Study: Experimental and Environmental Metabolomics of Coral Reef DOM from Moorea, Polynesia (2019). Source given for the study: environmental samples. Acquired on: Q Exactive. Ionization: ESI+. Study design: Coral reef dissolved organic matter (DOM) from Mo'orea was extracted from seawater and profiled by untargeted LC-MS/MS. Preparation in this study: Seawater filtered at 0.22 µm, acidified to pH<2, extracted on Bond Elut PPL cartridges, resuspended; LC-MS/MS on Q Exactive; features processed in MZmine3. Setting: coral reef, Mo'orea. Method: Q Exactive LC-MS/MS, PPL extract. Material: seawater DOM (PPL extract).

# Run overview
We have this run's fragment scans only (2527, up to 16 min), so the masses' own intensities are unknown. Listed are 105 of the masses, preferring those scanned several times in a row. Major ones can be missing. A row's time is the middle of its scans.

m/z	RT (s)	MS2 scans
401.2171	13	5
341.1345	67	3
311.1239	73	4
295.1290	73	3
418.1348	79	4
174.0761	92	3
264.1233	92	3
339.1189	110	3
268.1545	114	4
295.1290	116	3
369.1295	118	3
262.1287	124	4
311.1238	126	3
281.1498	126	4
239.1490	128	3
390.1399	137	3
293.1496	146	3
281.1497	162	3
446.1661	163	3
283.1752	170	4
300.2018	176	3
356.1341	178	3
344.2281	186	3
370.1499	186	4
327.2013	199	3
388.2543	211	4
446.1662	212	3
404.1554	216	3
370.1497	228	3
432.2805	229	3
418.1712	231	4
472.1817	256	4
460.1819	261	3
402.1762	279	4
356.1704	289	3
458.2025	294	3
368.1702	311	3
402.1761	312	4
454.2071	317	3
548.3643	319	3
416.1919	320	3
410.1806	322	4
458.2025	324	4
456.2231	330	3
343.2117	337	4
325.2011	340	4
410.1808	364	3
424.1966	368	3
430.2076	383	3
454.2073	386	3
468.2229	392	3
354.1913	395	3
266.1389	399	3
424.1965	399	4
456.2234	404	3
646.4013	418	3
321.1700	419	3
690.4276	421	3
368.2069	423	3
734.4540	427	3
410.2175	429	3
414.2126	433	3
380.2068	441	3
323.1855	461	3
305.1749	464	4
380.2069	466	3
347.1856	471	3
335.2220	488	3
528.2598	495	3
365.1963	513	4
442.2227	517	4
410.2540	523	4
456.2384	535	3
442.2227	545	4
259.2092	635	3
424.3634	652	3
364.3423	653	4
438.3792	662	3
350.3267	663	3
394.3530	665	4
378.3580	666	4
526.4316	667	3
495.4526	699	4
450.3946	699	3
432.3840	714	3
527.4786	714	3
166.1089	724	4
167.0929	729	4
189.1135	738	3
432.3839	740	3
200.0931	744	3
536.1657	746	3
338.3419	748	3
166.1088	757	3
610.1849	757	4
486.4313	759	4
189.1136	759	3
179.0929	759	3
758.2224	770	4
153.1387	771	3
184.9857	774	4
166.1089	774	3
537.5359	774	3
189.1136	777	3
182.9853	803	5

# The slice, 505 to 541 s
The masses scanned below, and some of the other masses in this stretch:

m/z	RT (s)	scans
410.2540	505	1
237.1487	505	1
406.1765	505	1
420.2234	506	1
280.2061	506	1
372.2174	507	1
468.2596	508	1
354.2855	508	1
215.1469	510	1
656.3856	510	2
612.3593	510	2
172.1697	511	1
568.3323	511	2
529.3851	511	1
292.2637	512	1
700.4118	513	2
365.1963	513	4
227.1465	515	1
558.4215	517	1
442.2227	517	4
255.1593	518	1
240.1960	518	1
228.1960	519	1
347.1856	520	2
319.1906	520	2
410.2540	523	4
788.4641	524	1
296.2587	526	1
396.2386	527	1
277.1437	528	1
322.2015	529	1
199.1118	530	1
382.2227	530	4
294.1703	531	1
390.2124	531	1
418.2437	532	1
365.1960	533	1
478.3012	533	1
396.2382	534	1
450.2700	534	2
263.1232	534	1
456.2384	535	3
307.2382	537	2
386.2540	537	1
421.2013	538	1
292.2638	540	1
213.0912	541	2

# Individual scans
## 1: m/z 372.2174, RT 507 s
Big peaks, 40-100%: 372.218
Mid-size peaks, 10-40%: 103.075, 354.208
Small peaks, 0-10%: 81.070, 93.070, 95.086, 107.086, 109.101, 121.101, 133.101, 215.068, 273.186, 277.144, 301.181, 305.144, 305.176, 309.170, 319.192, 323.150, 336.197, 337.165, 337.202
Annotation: The ion is C22H30NO4+.

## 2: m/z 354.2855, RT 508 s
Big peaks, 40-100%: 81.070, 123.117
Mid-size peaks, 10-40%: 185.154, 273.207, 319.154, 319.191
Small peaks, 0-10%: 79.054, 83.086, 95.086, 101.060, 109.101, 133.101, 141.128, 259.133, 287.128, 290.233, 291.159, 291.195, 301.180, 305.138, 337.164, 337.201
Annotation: Small ions: 141.128 C9H17O+, 123.117 C9H15+, 109.101 C8H13+, 95.086 C7H11+, 81.070 C6H9+.

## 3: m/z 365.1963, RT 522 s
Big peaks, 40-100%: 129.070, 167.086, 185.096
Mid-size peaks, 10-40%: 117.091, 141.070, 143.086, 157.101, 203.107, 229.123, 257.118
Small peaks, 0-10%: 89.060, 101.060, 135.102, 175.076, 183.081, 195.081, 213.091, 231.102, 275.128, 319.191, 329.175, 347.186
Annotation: The ion is C20H29O6+.

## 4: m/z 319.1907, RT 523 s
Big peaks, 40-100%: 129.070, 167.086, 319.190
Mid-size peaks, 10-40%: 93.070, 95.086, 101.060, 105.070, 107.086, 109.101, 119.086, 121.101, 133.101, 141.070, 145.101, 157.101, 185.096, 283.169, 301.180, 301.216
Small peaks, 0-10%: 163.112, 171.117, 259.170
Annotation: The ion is C19H27O4+.

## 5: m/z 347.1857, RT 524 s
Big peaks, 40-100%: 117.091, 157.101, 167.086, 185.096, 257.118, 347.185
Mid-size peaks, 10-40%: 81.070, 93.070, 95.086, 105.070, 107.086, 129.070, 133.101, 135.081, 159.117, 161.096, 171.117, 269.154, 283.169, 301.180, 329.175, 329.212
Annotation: The ion is C20H27O5+.

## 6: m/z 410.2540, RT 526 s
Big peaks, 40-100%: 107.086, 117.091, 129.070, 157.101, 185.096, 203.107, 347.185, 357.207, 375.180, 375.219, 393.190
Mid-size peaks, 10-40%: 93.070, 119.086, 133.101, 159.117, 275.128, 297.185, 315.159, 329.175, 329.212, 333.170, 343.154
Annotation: C22H36NO6+; most likely C22H32O6 as [M+NH4]+. No structure assigned.

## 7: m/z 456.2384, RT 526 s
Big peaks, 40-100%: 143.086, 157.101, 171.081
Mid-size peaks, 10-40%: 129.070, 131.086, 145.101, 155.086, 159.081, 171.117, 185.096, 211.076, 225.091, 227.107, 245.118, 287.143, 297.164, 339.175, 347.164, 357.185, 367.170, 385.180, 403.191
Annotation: C26H34NO6+; most likely C26H30O6 as [M+NH4]+. No structure assigned.

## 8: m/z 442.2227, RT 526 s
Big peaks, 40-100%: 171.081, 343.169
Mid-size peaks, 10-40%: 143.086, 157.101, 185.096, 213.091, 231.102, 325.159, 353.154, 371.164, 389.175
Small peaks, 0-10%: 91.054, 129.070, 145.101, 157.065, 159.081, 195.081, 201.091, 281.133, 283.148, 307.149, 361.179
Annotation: C25H32NO6+; most likely C25H28O6 as [M+NH4]+. No structure assigned.

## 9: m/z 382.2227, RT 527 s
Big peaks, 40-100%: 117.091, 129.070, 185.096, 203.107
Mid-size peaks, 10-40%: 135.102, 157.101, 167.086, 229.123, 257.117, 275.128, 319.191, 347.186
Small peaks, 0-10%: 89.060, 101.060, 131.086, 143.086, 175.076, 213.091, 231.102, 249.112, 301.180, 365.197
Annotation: C20H32NO6+; most likely C20H28O6 as [M+NH4]+. No structure assigned.

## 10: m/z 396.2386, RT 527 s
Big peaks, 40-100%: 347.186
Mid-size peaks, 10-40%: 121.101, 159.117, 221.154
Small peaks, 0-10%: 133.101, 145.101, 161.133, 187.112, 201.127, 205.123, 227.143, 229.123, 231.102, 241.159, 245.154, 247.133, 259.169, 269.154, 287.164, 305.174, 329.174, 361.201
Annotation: C21H34NO6+; most likely C21H30O6 as [M+NH4]+. No structure assigned.

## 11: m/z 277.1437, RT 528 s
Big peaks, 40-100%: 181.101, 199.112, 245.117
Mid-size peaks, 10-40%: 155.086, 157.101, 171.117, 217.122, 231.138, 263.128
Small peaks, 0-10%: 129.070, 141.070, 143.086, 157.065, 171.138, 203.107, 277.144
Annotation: The ion is C16H21O4+.

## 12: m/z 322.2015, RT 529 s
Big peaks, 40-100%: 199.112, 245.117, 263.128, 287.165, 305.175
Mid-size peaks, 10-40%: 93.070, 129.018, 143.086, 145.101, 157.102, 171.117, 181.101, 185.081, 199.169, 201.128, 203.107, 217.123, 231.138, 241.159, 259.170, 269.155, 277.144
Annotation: C18H28NO4+; most likely C18H24O4 as [M+NH4]+. No structure assigned.

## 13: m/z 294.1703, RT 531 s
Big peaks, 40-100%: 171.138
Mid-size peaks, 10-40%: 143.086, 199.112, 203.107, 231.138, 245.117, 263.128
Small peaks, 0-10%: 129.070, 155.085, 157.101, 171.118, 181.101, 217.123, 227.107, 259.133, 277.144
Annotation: The ion is C16H24NO4+. Class: Prenol lipids.

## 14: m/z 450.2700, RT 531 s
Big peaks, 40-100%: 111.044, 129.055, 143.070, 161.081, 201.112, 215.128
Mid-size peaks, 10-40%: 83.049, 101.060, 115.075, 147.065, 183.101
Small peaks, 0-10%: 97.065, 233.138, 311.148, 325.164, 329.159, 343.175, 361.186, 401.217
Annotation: C21H40NO9+; most likely C21H36O9 as [M+NH4]+. No structure assigned.

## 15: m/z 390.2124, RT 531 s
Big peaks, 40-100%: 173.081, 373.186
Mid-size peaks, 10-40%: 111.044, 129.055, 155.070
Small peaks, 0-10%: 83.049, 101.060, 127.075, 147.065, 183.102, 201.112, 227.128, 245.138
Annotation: C18H32NO8+; most likely C18H28O8 as [M+NH4]+. No structure assigned. Class: Carboxylic acids and derivatives.
Chance of each structure for C18H28O8 [M+NH4]+:
O=C1CCCCC(=O)OCCOC(=O)CCCCC(=O)OCCCCO1 (in silico) 11%
none of these 89%

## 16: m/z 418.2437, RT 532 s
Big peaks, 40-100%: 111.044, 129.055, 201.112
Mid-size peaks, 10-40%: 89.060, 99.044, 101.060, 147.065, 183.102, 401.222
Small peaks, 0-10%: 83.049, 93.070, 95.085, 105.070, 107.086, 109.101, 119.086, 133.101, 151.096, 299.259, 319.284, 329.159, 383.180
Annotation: The ion is C20H36NO8+.

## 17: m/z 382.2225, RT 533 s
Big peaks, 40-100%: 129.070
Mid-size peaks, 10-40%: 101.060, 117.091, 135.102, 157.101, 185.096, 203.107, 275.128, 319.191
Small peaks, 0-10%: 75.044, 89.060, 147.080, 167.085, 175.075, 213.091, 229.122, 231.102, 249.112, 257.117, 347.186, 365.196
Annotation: C20H32NO6+; most likely C20H28O6 as [M+NH4]+. No structure assigned.

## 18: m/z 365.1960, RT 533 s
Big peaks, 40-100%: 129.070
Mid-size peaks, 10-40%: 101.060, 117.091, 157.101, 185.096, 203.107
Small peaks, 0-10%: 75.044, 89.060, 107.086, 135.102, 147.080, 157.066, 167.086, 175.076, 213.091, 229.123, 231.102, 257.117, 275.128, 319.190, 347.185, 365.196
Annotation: C20H29O6+; most likely C20H28O6 as [M+H]+. No structure assigned.

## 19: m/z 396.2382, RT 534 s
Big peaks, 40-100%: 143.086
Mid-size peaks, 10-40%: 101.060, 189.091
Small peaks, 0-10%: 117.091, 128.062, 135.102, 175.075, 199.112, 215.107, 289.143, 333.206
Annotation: C21H34NO6+; most likely C21H30O6 as [M+NH4]+. No structure assigned.

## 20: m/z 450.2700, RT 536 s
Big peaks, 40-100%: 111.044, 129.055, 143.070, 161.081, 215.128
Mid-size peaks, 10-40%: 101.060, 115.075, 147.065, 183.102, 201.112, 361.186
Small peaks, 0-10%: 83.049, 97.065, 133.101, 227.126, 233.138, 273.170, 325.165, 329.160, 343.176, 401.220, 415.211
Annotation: C21H40NO9+; most likely C21H36O9 as [M+NH4]+. No structure assigned.

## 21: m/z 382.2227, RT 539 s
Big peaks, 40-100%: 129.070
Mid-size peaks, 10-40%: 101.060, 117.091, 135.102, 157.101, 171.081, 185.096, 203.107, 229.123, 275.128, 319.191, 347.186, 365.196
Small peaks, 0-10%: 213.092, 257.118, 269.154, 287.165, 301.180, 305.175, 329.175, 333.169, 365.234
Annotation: C20H32NO6+; most likely C20H28O6 as [M+NH4]+. No structure assigned.

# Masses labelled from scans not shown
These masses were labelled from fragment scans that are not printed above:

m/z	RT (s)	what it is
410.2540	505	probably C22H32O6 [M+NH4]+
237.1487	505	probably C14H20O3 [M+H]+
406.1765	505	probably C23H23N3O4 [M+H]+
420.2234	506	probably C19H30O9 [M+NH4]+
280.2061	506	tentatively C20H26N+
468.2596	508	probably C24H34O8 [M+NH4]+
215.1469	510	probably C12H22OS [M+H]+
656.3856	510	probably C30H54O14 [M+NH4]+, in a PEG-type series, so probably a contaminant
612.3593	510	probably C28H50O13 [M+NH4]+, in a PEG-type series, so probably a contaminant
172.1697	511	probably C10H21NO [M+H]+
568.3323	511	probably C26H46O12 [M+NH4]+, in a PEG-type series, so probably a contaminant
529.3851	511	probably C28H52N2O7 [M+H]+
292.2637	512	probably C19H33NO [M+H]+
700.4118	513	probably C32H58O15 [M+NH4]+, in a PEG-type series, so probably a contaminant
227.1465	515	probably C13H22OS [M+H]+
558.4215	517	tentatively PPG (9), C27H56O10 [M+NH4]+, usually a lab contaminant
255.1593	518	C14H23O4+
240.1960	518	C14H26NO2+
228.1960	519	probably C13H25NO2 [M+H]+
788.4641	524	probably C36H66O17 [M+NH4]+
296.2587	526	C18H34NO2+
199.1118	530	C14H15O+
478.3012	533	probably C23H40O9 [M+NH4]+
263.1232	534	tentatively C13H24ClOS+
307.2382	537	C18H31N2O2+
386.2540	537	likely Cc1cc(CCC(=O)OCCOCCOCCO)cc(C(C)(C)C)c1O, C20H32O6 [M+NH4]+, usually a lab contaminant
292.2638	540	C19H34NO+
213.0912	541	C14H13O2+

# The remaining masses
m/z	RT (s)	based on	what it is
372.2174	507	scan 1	C22H30NO4+
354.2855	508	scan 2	unassigned
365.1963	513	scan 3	C20H29O6+
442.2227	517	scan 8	probably C25H28O6 [M+NH4]+
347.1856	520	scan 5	C20H27O5+
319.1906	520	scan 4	C19H27O4+
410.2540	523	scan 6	probably C22H32O6 [M+NH4]+
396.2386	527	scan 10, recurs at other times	probably C21H30O6 [M+NH4]+ (perhaps background, or a peak's tail)
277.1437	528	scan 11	C16H21O4+
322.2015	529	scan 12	probably C18H24O4 [M+NH4]+
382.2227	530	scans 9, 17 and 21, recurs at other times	probably C20H28O6 [M+NH4]+ (perhaps background, or a peak's tail)
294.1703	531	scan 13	C16H24NO4+
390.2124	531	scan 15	probably C18H28O8 [M+NH4]+
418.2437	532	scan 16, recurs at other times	C20H36NO8+ (perhaps background, or a peak's tail)
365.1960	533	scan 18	probably C20H28O6 [M+H]+
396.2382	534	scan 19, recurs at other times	probably C21H30O6 [M+NH4]+ (perhaps background, or a peak's tail)
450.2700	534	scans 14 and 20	probably C21H36O9 [M+NH4]+
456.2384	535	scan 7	probably C26H30O6 [M+NH4]+
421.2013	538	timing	probably [M+H-H2O]+ of the molecule that gives 456.2384 (C26H30O6)

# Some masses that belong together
- At 535 s, 2 masses probably come from one molecule, C26H30O6: 456.2384 [M+NH4]+ and 421.2013 [M+H-H2O]+.